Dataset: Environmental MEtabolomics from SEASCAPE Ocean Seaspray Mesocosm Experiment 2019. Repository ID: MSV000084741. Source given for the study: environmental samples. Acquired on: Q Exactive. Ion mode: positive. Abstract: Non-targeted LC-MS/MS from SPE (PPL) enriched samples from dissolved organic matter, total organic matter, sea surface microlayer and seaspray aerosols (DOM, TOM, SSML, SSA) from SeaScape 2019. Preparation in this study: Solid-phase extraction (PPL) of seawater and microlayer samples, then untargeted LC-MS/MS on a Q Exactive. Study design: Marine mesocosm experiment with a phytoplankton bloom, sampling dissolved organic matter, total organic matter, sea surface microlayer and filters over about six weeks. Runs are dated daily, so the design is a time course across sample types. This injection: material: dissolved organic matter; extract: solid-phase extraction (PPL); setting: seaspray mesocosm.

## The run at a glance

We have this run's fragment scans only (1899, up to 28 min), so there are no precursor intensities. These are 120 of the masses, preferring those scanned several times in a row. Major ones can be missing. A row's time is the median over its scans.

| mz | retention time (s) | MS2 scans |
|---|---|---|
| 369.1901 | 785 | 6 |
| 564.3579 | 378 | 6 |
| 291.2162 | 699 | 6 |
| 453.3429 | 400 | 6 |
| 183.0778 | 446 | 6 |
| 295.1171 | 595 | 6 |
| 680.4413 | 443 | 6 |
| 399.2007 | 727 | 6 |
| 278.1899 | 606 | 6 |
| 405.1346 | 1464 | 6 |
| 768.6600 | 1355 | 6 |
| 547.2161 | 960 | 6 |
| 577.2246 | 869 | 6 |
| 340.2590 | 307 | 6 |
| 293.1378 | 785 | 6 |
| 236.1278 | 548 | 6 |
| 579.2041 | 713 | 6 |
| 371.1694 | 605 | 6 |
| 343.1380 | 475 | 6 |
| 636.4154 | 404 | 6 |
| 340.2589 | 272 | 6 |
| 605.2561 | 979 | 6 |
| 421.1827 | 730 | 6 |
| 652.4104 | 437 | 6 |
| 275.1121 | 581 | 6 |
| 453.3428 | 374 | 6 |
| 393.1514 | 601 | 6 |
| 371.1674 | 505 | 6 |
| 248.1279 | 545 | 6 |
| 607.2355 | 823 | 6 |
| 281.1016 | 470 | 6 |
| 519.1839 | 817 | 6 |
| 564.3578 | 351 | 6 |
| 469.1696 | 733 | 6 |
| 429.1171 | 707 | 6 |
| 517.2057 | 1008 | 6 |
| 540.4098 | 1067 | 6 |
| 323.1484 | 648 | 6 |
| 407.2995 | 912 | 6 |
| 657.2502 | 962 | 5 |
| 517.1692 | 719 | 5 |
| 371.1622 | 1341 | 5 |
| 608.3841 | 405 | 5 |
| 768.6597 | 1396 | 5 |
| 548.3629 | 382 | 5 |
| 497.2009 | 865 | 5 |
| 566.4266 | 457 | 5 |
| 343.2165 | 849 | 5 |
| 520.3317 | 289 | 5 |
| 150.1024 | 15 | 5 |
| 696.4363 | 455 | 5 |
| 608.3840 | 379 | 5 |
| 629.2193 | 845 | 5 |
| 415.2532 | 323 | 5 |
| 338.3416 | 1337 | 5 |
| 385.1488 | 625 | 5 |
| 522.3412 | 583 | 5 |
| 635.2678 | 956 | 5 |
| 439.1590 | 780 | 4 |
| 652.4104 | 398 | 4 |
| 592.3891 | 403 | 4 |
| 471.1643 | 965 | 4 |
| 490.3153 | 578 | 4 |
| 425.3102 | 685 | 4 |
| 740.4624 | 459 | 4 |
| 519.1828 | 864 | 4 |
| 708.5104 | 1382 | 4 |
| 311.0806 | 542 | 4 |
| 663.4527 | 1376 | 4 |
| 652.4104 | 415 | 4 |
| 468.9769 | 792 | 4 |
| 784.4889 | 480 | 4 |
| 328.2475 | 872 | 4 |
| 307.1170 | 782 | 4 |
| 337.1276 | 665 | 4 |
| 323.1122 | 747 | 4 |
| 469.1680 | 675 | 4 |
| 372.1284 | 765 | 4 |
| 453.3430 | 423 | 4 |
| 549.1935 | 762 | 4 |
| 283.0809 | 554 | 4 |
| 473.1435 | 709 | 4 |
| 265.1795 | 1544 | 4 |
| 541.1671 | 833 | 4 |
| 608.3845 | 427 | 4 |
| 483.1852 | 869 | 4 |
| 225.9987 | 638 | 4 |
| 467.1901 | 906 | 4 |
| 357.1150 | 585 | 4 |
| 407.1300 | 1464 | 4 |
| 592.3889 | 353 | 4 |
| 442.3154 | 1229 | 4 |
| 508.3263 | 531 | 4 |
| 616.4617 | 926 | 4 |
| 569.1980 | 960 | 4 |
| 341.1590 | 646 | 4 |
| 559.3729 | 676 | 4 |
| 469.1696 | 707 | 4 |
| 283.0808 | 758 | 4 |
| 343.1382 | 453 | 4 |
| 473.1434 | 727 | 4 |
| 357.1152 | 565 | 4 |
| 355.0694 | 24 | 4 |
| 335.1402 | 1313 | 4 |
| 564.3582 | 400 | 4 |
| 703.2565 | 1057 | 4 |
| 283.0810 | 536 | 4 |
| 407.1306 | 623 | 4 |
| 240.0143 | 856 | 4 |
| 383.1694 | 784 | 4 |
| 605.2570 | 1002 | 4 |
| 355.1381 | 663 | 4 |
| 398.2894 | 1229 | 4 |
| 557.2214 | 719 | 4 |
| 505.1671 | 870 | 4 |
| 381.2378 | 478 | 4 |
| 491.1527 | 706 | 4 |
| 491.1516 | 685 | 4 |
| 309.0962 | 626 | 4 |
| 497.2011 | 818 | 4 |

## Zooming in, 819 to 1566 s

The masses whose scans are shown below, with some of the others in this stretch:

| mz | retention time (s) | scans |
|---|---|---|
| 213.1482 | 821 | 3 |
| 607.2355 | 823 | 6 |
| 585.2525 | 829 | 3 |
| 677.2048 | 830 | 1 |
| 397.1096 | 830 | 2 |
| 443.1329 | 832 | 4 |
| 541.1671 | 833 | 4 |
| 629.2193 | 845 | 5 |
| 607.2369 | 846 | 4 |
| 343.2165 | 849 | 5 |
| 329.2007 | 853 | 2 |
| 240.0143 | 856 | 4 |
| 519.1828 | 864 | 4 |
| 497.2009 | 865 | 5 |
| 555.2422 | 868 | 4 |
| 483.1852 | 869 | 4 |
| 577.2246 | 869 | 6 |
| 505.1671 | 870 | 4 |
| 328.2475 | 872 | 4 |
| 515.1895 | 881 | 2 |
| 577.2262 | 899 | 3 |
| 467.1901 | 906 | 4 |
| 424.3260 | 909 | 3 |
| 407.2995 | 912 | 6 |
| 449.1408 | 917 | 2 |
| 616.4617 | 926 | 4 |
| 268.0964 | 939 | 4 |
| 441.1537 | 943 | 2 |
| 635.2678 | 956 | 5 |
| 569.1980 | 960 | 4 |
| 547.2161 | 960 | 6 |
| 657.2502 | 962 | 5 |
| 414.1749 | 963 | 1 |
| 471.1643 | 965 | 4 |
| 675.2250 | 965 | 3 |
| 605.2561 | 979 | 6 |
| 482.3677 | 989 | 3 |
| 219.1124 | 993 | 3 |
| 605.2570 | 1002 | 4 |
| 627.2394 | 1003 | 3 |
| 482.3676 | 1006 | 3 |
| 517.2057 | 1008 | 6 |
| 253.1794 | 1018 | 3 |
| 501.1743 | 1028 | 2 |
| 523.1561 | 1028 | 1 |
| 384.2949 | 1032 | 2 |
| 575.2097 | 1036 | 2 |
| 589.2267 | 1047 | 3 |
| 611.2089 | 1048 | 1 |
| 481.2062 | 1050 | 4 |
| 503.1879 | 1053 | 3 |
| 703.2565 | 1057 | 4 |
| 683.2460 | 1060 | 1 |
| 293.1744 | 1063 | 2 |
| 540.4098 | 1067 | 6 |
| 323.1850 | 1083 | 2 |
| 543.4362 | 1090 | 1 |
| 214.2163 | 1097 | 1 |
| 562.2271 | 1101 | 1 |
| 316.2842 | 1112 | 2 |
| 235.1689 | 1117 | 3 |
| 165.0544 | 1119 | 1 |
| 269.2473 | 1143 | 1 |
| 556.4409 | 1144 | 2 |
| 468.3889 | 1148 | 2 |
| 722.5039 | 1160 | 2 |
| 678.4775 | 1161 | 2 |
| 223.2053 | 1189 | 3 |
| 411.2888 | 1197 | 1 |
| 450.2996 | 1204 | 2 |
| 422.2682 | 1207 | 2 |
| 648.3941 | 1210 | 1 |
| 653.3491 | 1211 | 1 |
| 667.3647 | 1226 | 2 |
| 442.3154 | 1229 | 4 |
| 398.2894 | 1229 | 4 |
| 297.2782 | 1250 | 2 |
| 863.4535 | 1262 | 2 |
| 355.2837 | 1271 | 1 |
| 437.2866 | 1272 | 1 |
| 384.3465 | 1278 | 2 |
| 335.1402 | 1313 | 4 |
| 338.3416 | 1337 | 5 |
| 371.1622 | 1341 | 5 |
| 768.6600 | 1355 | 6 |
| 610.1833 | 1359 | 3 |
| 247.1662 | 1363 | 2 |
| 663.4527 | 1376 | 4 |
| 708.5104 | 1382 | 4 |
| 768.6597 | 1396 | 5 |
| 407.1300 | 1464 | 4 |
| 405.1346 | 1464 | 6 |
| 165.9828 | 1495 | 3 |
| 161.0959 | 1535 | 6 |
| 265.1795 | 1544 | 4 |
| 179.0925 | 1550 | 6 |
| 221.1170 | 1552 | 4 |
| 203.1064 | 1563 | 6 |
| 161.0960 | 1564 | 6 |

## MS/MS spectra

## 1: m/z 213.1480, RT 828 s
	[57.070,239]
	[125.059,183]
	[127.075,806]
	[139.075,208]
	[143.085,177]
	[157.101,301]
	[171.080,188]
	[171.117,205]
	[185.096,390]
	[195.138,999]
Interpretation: Likely formula C12H20O3 ([M+H]+, ion C12H21O3+).
Peak assignments:
- 195.138 C12H19O2+ (H2O lost)
- 143.085 C11H11+
- 139.075 C8H11O2+ (C4H10O lost)
- 127.075 C7H11O2+ (C5H10O lost)
- 125.059 C7H9O2+ (C5H12O lost)
- 57.070 C4H9+

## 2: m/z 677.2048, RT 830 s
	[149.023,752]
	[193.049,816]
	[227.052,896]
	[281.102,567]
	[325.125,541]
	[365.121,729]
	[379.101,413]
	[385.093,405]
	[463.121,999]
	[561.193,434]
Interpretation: Likely formula C30H38O16 ([M+Na]+, ion C30H38NaO16+).
Peak assignments:
- 561.193 C26H34NaO12+
- 463.121 C20H24NaO11+
- 379.101 C18H19O9+
- 365.121 C16H22NaO8+
- 325.125 C14H22NaO7+
- 281.102 C14H17O6+
- 227.052 C8H12NaO6+
- 193.049 C10H9O4+
- 149.023 C8H5O3+

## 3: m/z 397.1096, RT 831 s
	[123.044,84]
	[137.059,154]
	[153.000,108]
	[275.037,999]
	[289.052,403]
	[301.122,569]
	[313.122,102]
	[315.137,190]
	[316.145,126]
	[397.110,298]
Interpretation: Ion formula C22H21O5S+; adduct and structure open.
Peak assignments:
- 397.110 C22H21O5S+ (precursor)
- 316.145 C22H20O2+•
- 315.137 C22H19O2+ (H2O3S lost)
- 313.122 C22H17O2+
- 301.122 C21H17O2+ (CH4O3S lost)
- 289.052 C15H13O4S+
- 275.037 C14H11O4S+
- 153.000 C7H5O2S+
- 137.059 C8H9O2+
- 123.044 C7H7O2+

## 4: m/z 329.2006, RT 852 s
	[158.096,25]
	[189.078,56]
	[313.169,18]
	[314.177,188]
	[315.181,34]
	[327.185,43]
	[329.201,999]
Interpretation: Tentative composition C23H25N2+.
Peak assignments:
- 329.201 C23H25N2+ (precursor)
- 314.177 C22H22N2+•
- 313.169 C22H21N2+ (CH4 lost)
- 158.096 C11H12N+

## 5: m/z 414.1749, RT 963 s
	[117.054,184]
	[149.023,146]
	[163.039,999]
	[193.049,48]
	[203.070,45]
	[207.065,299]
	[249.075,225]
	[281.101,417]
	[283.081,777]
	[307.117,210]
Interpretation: Likely formula C19H24O9 ([M+NH4]+, ion C19H28NO9+).
Peak assignments:
- 307.117 C16H19O6+
- 283.081 C13H15O7+
- 281.101 C14H17O6+
- 249.075 C13H13O5+
- 207.065 C11H11O4+
- 203.070 C12H11O3+
- 193.049 C10H9O4+
- 163.039 C9H7O3+
- 149.023 C8H5O3+
- 117.054 C5H9O3+

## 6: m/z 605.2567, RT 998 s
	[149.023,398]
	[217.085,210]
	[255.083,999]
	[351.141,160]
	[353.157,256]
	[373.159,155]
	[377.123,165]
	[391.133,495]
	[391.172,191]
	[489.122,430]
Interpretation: Tentative composition C29H42NaO12+.
Peak assignments:
- 391.172 C19H28NaO7+
- 377.123 C19H21O8+
- 353.157 C16H26NaO7+
- 351.141 C16H24NaO7+
- 255.083 C10H16NaO6+
- 217.085 C13H13O3+
- 149.023 C8H5O3+

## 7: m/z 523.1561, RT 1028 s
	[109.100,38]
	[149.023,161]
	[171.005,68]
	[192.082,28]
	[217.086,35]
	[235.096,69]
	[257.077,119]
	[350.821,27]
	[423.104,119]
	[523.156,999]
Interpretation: Likely formula C26H28O10 ([M+Na]+, ion C26H28NaO10+).
Peak assignments:
- 523.156 C26H28NaO10+ (precursor)
- 423.104 C21H20NaO8+
- 257.077 C13H14NaO4+
- 235.096 C13H15O4+
- 217.086 C13H13O3+
- 149.023 C8H5O3+
- 109.100 C8H13+

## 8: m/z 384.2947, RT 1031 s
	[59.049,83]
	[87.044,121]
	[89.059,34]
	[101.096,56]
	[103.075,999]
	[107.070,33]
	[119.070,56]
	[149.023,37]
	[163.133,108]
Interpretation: Likely formula C18H38O7 ([M+NH4]+, ion C18H42NO7+).
Peak assignments:
- 163.133 C8H19O3+
- 119.070 C5H11O3+
- 103.075 C5H11O2+
- 101.096 C6H13O+
- 87.044 C4H7O2+
- 59.049 C3H7O+
Possible structures for C18H38O7 [M+NH4]+ (probability):
- CCCCOCCOCCOCOCOCCOCCOCCCC (in silico), p=21%
- none of these, p=79%

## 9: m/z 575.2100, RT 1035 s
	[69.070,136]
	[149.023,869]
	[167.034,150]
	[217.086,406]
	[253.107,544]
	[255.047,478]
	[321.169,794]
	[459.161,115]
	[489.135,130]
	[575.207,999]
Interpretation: Likely formula C27H36O12 ([M+Na]+, ion C27H36NaO12+).
Peak assignments:
- 575.207 C27H36NaO12+ (precursor)
- 489.135 C22H26NaO11+ (C5H10O lost)
- 459.161 C22H28NaO9+
- 321.169 C18H25O5+
- 255.047 C9H12NaO7+
- 253.107 C13H17O5+
- 217.086 C13H13O3+
- 167.034 C8H7O4+
- 149.023 C8H5O3+
- 69.070 C5H9+

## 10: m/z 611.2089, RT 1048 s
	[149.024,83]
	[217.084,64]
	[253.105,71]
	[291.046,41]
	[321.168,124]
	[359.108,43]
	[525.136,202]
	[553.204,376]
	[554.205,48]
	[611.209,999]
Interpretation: Likely formula C30H36O12 ([M+Na]+, ion C30H36NaO12+).
Peak assignments:
- 611.209 C30H36NaO12+ (precursor)
- 553.204 C28H34NaO10+ (C2H2O2 lost)
- 321.168 C18H25O5+
- 291.046 C12H12NaO7+
- 149.024 C8H5O3+

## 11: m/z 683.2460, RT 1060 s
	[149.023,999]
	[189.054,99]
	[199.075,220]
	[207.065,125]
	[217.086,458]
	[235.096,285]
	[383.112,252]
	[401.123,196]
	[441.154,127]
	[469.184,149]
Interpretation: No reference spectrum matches. Ranked ion formulas (unconfirmed): C39H39O11+, score 0.10.

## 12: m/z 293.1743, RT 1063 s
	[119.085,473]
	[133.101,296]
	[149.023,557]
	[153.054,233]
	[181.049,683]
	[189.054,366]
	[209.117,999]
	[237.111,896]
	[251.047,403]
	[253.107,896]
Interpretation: Ion formula C17H25O4+; adduct and structure open.
Peak assignments:
- 237.111 C13H17O4+ (C4H8 lost)
- 209.117 C12H17O3+ (C5H8O lost)
- 181.049 C9H9O4+
- 153.054 C8H9O3+
- 149.023 C8H5O3+
- 133.101 C10H13+
- 119.085 C9H11+

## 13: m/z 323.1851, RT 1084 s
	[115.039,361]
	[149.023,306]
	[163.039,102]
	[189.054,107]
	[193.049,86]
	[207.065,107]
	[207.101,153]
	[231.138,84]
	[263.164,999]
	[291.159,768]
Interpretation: Likely formula C18H26O5 ([M+H]+, ion C18H27O5+).
Peak assignments:
- 291.159 C17H23O4+ (CH4O lost)
- 263.164 C16H23O3+ (C2H4O2 lost)
- 231.138 C15H19O2+ (C3H8O3 lost)
- 207.101 C12H15O3+
- 207.065 C11H11O4+
- 193.049 C10H9O4+
- 163.039 C9H7O3+
- 149.023 C8H5O3+
- 115.039 C5H7O3+

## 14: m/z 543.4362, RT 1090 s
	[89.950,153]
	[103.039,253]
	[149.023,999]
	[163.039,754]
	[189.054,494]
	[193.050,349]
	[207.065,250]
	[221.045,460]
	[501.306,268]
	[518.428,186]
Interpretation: Tentative composition C30H59N2O6+. This ion alone may not settle the call.
Peak assignments:
- 207.065 C11H11O4+
- 189.054 C11H9O3+
- 163.039 C9H7O3+
- 149.023 C8H5O3+
- 103.039 C4H7O3+

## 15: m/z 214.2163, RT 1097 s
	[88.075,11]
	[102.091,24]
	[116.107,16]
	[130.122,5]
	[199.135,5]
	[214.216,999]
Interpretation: Likely formula C13H27NO ([M+H]+, ion C13H28NO+). Class: Fatty Acyls.
Peak assignments:
- 214.216 C13H28NO+ (precursor)
- 130.122 C7H16NO+ (C6H12 lost)
- 116.107 C6H14NO+ (C7H14 lost)
- 102.091 C5H12NO+
- 88.075 C4H10NO+
Possible structures for C13H27NO [M+H]+ (probability):
- N-methyldodecanamide, CCCCCCCCCCCC(=O)NC, p=13%
- Tridecanamide, CCCCCCCCCCCCC(N)=O, p=6%
- none of these, p=81%

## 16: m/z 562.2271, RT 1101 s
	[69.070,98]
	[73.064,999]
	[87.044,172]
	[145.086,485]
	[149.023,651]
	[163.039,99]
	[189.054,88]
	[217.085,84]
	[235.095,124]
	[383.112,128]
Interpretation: Likely formula C28H32O11 ([M+NH4]+, ion C28H36NO11+).
Peak assignments:
- 383.112 C21H19O7+
- 235.095 C13H15O4+
- 217.085 C13H13O3+
- 189.054 C11H9O3+
- 163.039 C9H7O3+
- 149.023 C8H5O3+
- 145.086 C7H13O3+
- 87.044 C4H7O2+
- 73.064 C4H9O+
- 69.070 C5H9+

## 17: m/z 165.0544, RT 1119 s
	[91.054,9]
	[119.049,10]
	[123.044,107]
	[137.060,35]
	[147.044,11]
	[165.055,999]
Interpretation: Ion formula C9H9O3+; adduct and structure open.
Peak assignments:
- 165.055 C9H9O3+ (precursor)
- 147.044 C9H7O2+ (H2O lost)
- 137.060 C8H9O2+ (CO lost)
- 123.044 C7H7O2+ (C2H2O lost)
- 119.049 C8H7O+ (CH2O2 lost)
- 91.054 C7H7+ (C2H2O3 lost)

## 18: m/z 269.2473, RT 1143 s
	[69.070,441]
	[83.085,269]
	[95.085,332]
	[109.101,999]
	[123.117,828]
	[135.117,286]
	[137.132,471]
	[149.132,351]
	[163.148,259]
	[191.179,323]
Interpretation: Likely formula C17H32O2 ([M+H]+, ion C17H33O2+).
Peak assignments:
- 191.179 C14H23+
- 137.132 C10H17+
- 135.117 C10H15+
- 123.117 C9H15+
- 109.101 C8H13+
- 95.085 C7H11+
- 83.085 C6H11+
- 69.070 C5H9+

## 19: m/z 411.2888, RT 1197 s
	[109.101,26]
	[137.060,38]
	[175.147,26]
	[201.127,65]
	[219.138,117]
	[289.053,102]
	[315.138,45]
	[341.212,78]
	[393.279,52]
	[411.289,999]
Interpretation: Ion formula C27H39O3+; adduct and structure open.
Peak assignments:
- 411.289 C27H39O3+ (precursor)
- 393.279 C27H37O2+ (H2O lost)
- 219.138 C14H19O2+
- 201.127 C14H17O+
- 175.147 C13H19+
- 137.060 C8H9O2+
- 109.101 C8H13+

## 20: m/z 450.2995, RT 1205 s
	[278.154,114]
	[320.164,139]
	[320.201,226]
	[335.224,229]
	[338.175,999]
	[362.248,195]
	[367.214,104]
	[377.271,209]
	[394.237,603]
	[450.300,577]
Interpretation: Likely formula C29H39NO3 ([M+H]+, ion C29H40NO3+).
Peak assignments:
- 450.300 C29H40NO3+ (precursor)
- 394.237 C25H32NO3+ (C4H8 lost)
- 377.271 C26H35NO+•
- 367.214 C23H29NO3+•
- 362.248 C25H32NO+ (C4H8O2 lost)
- 338.175 C21H24NO3+
- 335.224 C23H29NO+•
- 320.201 C22H26NO+
- 320.164 C21H22NO2+
- 278.154 C19H20NO+

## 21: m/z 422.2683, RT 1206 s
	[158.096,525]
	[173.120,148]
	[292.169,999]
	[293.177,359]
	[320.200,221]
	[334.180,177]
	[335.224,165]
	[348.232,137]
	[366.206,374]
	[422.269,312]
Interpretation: Likely formula C27H35NO3 ([M+H]+, ion C27H36NO3+).
Peak assignments:
- 422.269 C27H36NO3+ (precursor)
- 366.206 C23H28NO3+ (C4H8 lost)
- 348.232 C24H30NO+ (C3H6O2 lost)
- 335.224 C23H29NO+•
- 334.180 C22H24NO2+ (C5H12O lost)
- 320.200 C22H26NO+
- 293.177 C20H23NO+•
- 292.169 C20H22NO+
- 173.120 C12H15N+•
- 158.096 C11H12N+

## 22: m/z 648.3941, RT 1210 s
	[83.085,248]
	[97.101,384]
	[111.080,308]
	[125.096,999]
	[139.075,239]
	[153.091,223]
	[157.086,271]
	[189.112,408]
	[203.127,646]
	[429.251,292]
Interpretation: Likely formula C32H54O12 ([M+NH4]+, ion C32H58NO12+).
Peak assignments:
- 203.127 C10H19O4+
- 189.112 C9H17O4+
- 157.086 C8H13O3+
- 153.091 C9H13O2+
- 139.075 C8H11O2+
- 125.096 C8H13O+
- 111.080 C7H11O+
- 97.101 C7H13+
- 83.085 C6H11+

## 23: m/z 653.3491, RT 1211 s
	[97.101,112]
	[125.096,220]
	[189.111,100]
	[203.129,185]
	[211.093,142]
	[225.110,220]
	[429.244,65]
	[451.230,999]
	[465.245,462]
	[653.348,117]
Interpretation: Appears at about the same time as scan 22, and together they fit one molecule, C32H54O12, as [M+NH4]+ there and [M+Na]+ here. That would make the ion C32H54NaO12+.
Peak assignments:
- 653.348 C32H54NaO12+ (precursor)
- 465.245 C23H38NaO8+
- 451.230 C22H36NaO8+
- 429.244 C20H38NaO8+
- 225.110 C10H18NaO4+
- 211.093 C9H16NaO4+
- 189.111 C9H17O4+
- 125.096 C8H13O+
- 97.101 C7H13+

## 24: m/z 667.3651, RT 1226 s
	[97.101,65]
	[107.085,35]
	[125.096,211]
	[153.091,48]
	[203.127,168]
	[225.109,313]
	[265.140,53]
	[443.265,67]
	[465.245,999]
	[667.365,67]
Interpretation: Likely formula C33H56O12 ([M+Na]+, ion C33H56NaO12+).
Peak assignments:
- 667.365 C33H56NaO12+ (precursor)
- 465.245 C23H38NaO8+
- 265.140 C13H22NaO4+
- 225.109 C10H18NaO4+
- 203.127 C10H19O4+
- 153.091 C9H13O2+
- 125.096 C8H13O+
- 97.101 C7H13+
Possible structures for C33H56O12 [M+Na]+ (probability):
- COC(=O)CCCCCCCC(=O)OCC(COC(=O)CCCCCCCC(=O)OC)OC(=O)CCCCCCCC(=O)OC (in silico), p=20%
- none of these, p=80%

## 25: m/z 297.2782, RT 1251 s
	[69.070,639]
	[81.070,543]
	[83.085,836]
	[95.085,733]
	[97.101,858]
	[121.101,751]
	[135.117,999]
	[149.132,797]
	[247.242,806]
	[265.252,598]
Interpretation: Tentatively the lipid FA 18:1 methyl ester (C19H36O2, [M+H]+).
Peak assignments:
- 265.252 C18H33O+ (CH4O lost)
- 247.242 C18H31+
- 149.132 C11H17+
- 135.117 C10H15+
- 121.101 C9H13+
- 97.101 C7H13+
- 95.085 C7H11+
- 83.085 C6H11+
- 81.070 C6H9+
- 69.070 C5H9+

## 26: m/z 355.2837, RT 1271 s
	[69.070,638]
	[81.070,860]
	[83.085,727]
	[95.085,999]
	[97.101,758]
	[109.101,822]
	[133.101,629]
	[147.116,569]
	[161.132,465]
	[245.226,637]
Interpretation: Ion formula C21H39O4+; adduct and structure open.
Peak assignments:
- 245.226 C18H29+
- 161.132 C12H17+
- 147.116 C11H15+
- 133.101 C10H13+
- 109.101 C8H13+
- 97.101 C7H13+
- 95.085 C7H11+
- 83.085 C6H11+
- 81.070 C6H9+
- 69.070 C5H9+

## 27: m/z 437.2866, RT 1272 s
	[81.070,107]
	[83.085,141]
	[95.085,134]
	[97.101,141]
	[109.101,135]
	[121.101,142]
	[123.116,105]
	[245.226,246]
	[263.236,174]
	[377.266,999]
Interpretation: Likely formula C23H42O6 ([M+Na]+, ion C23H42NaO6+).
Peak assignments:
- 377.266 C21H38NaO4+ (C2H4O2 lost)
- 263.236 C18H31O+
- 245.226 C18H29+
- 123.116 C9H15+
- 121.101 C9H13+
- 109.101 C8H13+
- 97.101 C7H13+
- 95.085 C7H11+
- 83.085 C6H11+
- 81.070 C6H9+

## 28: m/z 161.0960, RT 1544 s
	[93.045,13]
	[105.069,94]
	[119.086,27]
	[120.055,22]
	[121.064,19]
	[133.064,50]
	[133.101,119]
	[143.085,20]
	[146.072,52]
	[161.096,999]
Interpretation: Ion formula C11H13O+; adduct and structure open. May be an in-source fragment.
Peak assignments:
- 161.096 C11H13O+ (precursor)
- 146.072 C10H10O+•
- 143.085 C11H11+ (H2O lost)
- 133.101 C10H13+ (CO lost)
- 133.064 C9H9O+ (C2H4 lost)
- 121.064 C8H9O+ (C3H4 lost)
- 119.086 C9H11+ (C2H2O lost)
- 105.069 C8H9+ (C3H4O lost)

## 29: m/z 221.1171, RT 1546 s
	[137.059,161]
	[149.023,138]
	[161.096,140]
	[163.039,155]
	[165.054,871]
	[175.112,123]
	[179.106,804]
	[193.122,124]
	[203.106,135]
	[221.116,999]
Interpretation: Ion formula C13H17O3+; adduct and structure open.
Peak assignments:
- 221.116 C13H17O3+ (precursor)
- 203.106 C13H15O2+ (H2O lost)
- 193.122 C12H17O2+ (CO lost)
- 179.106 C11H15O2+ (C2H2O lost)
- 175.112 C12H15O+ (CH2O2 lost)
- 165.054 C9H9O3+ (C4H8 lost)
- 163.039 C9H7O3+ (C4H10 lost)
- 161.096 C11H13O+ (C2H4O2 lost)
- 149.023 C8H5O3+ (C5H12 lost)
- 137.059 C8H9O2+ (C5H8O lost)

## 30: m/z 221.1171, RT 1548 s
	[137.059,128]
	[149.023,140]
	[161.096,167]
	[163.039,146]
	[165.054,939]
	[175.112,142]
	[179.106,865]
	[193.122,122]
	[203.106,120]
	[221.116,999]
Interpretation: Ion formula C13H17O3+; adduct and structure open.
Peak assignments:
- 221.116 C13H17O3+ (precursor)
- 203.106 C13H15O2+ (H2O lost)
- 193.122 C12H17O2+ (CO lost)
- 179.106 C11H15O2+ (C2H2O lost)
- 175.112 C12H15O+ (CH2O2 lost)
- 165.054 C9H9O3+ (C4H8 lost)
- 163.039 C9H7O3+ (C4H10 lost)
- 161.096 C11H13O+ (C2H4O2 lost)
- 149.023 C8H5O3+ (C5H12 lost)
- 137.059 C8H9O2+ (C5H8O lost)

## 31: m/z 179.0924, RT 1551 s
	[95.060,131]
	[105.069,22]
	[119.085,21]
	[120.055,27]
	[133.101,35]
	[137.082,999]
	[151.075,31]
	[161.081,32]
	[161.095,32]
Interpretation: Ion formula C8H11N4O+; adduct and structure open.
Peak assignments:
- 137.082 C6H9N4+ (C2H2O lost)
- 95.060 C5H7N2+ (C3H4N2O lost)

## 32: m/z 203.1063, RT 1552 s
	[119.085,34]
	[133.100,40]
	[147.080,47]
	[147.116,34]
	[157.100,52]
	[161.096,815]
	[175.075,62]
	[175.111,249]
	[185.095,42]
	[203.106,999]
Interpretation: Ion formula C13H15O2+; adduct and structure open.
Peak assignments:
- 203.106 C13H15O2+ (precursor)
- 185.095 C13H13O+ (H2O lost)
- 175.111 C12H15O+ (CO lost)
- 175.075 C11H11O2+ (C2H4 lost)
- 161.096 C11H13O+ (C2H2O lost)
- 157.100 C12H13+ (CH2O2 lost)
- 147.116 C11H15+ (C2O2 lost)
- 147.080 C10H11O+ (C3H4O lost)
- 133.100 C10H13+ (C3H2O2 lost)
- 119.085 C9H11+ (C4H4O2 lost)

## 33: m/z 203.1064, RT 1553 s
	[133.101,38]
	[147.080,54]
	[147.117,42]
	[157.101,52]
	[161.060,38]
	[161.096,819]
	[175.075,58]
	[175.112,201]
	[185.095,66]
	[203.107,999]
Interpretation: Ion formula C13H15O2+; adduct and structure open.
Peak assignments:
- 203.107 C13H15O2+ (precursor)
- 185.095 C13H13O+ (H2O lost)
- 175.112 C12H15O+ (CO lost)
- 175.075 C11H11O2+ (C2H4 lost)
- 161.096 C11H13O+ (C2H2O lost)
- 161.060 C10H9O2+ (C3H6 lost)
- 157.101 C12H13+ (CH2O2 lost)
- 147.117 C11H15+ (C2O2 lost)
- 147.080 C10H11O+ (C3H4O lost)
- 133.101 C10H13+ (C3H2O2 lost)

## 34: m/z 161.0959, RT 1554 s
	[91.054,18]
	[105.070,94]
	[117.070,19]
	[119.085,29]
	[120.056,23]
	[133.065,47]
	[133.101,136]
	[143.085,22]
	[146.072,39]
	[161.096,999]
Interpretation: Ion formula C11H13O+; adduct and structure open.
Peak assignments:
- 161.096 C11H13O+ (precursor)
- 146.072 C10H10O+•
- 143.085 C11H11+ (H2O lost)
- 133.101 C10H13+ (CO lost)
- 133.065 C9H9O+ (C2H4 lost)
- 120.056 C8H8O+•
- 119.085 C9H11+ (C2H2O lost)
- 117.070 C9H9+ (C2H4O lost)
- 105.070 C8H9+ (C3H4O lost)
- 91.054 C7H7+ (C4H6O lost)
Possible structures (probability):
- 2,8-dimethyl-3,4-dihydro-2H-chromen-4-ol, Cc1cccc2c1OC(C)CC2O as [M+H-H2O]+, p=4%
- 2,6-dimethyl-2H-chromene, Cc1ccc2c(c1)C=CC(C)O2 as [M+H]+, p=3%
- 2,7-dimethyl-2H-chromene, Cc1ccc2c(c1)OC(C)C=C2 as [M+H]+, p=3%
- Cc1ccc2c(c1)C(O)C(C)CO2 as [M+H-H2O]+ (in silico), p=3%
- none of these, p=87%

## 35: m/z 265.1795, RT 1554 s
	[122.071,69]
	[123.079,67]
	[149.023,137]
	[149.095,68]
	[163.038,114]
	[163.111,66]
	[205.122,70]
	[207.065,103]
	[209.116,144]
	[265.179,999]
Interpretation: Ion formula C16H25O3+; adduct and structure open.
Peak assignments:
- 265.179 C16H25O3+ (precursor)
- 209.116 C12H17O3+ (C4H8 lost)
- 205.122 C13H17O2+ (C3H8O lost)
- 163.111 C11H15O+
- 149.095 C10H13O+
- 123.079 C8H11O+

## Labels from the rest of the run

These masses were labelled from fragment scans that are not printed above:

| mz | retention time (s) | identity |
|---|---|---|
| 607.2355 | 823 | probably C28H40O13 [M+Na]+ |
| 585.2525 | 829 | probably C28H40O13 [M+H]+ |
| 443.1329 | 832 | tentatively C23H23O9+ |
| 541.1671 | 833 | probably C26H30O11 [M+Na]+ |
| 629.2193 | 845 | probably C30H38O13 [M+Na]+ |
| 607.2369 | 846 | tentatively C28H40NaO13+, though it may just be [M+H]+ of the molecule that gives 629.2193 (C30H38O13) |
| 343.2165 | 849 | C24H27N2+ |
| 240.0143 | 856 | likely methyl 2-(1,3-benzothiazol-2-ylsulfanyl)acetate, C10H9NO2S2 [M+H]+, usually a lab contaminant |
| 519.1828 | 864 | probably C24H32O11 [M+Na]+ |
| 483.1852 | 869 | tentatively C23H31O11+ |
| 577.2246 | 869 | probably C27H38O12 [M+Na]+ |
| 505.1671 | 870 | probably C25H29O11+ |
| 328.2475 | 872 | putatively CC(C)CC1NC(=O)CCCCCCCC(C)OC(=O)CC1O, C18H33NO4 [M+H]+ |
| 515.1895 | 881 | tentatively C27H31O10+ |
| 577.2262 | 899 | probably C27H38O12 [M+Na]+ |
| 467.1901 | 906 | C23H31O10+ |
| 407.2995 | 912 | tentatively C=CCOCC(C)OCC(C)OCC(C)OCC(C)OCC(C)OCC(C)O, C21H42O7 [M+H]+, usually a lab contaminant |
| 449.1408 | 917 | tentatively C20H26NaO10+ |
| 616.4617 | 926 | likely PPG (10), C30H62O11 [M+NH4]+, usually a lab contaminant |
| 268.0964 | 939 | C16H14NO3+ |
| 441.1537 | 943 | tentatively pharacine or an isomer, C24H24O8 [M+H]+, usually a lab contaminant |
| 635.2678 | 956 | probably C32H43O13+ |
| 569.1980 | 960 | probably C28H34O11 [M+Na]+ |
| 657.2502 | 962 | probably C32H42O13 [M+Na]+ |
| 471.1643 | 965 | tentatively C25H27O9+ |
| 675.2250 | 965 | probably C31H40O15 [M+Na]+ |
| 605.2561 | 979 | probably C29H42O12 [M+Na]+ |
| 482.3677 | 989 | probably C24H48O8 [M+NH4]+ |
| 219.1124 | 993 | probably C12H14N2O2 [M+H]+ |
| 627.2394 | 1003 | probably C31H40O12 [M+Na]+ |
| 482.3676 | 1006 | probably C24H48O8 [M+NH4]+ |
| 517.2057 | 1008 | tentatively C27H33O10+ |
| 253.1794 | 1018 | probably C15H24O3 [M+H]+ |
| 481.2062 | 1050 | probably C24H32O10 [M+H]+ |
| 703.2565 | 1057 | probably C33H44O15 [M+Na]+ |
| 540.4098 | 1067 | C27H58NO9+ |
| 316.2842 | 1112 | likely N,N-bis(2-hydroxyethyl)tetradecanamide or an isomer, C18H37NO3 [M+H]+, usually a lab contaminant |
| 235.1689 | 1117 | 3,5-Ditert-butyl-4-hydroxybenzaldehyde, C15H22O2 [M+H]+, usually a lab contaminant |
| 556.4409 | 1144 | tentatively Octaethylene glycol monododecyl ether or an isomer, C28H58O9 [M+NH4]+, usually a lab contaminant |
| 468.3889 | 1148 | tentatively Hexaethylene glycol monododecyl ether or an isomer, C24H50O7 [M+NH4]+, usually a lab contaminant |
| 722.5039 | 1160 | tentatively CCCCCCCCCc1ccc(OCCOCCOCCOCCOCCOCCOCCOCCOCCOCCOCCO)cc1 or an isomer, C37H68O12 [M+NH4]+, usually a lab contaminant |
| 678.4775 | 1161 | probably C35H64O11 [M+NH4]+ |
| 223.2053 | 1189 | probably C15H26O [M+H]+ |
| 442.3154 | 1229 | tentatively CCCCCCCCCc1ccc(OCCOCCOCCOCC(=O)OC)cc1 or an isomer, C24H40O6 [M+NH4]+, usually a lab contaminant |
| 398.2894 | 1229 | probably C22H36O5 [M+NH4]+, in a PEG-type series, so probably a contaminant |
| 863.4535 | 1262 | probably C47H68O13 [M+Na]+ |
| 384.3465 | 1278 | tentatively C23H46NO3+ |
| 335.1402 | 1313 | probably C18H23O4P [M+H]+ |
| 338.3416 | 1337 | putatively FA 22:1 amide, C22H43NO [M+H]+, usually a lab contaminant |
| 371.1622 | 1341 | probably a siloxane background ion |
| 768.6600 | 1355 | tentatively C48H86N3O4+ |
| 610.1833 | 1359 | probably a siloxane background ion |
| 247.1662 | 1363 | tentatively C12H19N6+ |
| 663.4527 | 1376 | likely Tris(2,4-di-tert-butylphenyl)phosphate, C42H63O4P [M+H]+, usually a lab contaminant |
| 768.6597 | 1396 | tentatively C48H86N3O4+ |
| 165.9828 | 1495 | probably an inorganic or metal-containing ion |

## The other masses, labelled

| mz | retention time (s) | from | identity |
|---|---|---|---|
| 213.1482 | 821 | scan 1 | probably C12H20O3 [M+H]+ |
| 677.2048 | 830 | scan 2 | probably C30H38O16 [M+Na]+ |
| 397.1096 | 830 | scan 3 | C22H21O5S+ |
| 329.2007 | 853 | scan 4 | tentatively C23H25N2+ |
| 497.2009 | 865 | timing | probably [M+H]+ of the molecule that gives 519.1828 (C24H32O11) |
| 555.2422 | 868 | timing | probably [M+H]+ of the molecule that gives 577.2246 (C27H38O12) |
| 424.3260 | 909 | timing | probably [M+NH4]+ of the molecule that gives 407.2995 (tentatively C=CCOCC(C)OCC(C)OCC(C)OCC(C)OCC(C)OCC(C)O), usually a lab contaminant |
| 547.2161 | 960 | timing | probably [M+H]+ of the molecule that gives 569.1980 (C28H34O11) |
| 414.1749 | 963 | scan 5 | probably C19H24O9 [M+NH4]+ |
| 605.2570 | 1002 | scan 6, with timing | tentatively C29H42NaO12+, though it may just be [M+H]+ of the molecule that gives 627.2394 (C31H40O12) |
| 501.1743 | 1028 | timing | probably [M+H]+ of the molecule that gives 523.1561 (C26H28O10) |
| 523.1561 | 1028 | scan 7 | probably C26H28O10 [M+Na]+ |
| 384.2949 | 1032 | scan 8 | probably C18H38O7 [M+NH4]+ |
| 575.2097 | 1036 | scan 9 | probably C27H36O12 [M+Na]+ |
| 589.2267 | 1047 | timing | probably [M+H]+ of the molecule that gives 611.2089 (C30H36O12) |
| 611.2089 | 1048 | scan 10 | probably C30H36O12 [M+Na]+ |
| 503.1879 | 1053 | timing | probably [M+Na]+ of the molecule that gives 481.2062 (C24H32O10) |
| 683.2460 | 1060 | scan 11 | no label |
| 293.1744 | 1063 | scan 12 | C17H25O4+ |
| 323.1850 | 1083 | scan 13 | probably C18H26O5 [M+H]+ |
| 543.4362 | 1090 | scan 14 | tentatively C30H59N2O6+ |
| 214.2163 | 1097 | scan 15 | probably C13H27NO [M+H]+ |
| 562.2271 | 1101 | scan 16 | probably C28H32O11 [M+NH4]+ |
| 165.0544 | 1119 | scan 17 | C9H9O3+ |
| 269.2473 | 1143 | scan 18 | probably C17H32O2 [M+H]+ |
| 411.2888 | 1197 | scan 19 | C27H39O3+ |
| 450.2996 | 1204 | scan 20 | probably C29H39NO3 [M+H]+ |
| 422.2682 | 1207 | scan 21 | probably C27H35NO3 [M+H]+ |
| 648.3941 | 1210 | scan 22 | probably C32H54O12 [M+NH4]+ |
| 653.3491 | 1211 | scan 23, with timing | probably [M+Na]+ of the molecule that gives 648.3941 (C32H54O12) |
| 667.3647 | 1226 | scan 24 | probably C33H56O12 [M+Na]+ |
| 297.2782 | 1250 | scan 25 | tentatively FA 18:1 methyl ester, C19H36O2 [M+H]+ |
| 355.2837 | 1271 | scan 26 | C21H39O4+ |
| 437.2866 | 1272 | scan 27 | probably C23H42O6 [M+Na]+ |
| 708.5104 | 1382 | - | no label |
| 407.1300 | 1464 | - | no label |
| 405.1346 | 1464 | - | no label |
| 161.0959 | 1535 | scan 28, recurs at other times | C11H13O+ (perhaps background, or a peak's tail) |
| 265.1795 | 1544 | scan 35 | C16H25O3+ |
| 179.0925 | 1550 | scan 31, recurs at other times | C8H11N4O+ (perhaps background, or a peak's tail) |
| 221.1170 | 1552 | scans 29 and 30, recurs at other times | C13H17O3+ (perhaps background, or a peak's tail) |
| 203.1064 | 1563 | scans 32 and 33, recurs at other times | C13H15O2+ (perhaps background, or a peak's tail) |
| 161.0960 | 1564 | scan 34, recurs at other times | C11H13O+ (perhaps background, or a peak's tail) |

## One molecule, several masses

- At 864 s, 2 masses probably come from one molecule, C24H32O11: 519.1828 [M+Na]+ and 497.2009 [M+H]+.
- At 869 s, 2 masses probably come from one molecule, C27H38O12: 577.2246 [M+Na]+ and 555.2422 [M+H]+.
- At 912 s, 2 masses probably come from one molecule, tentatively C=CCOCC(C)OCC(C)OCC(C)OCC(C)OCC(C)OCC(C)O (C21H42O7), usually a lab contaminant: 407.2995 [M+H]+ and 424.3260 [M+NH4]+.
- At 960 s, 2 masses probably come from one molecule, C28H34O11: 569.1980 [M+Na]+ and 547.2161 [M+H]+.
- At 1028 s, 2 masses probably come from one molecule, C26H28O10: 523.1561 [M+Na]+ and 501.1743 [M+H]+.
- At 1048 s, 2 masses probably come from one molecule, C30H36O12: 611.2089 [M+Na]+ and 589.2267 [M+H]+.
- At 1050 s, 2 masses probably come from one molecule, C24H32O10: 481.2062 [M+H]+ and 503.1879 [M+Na]+.
- At 1210 s, 2 masses probably come from one molecule, C32H54O12: 648.3941 [M+NH4]+ and 653.3491 [M+Na]+.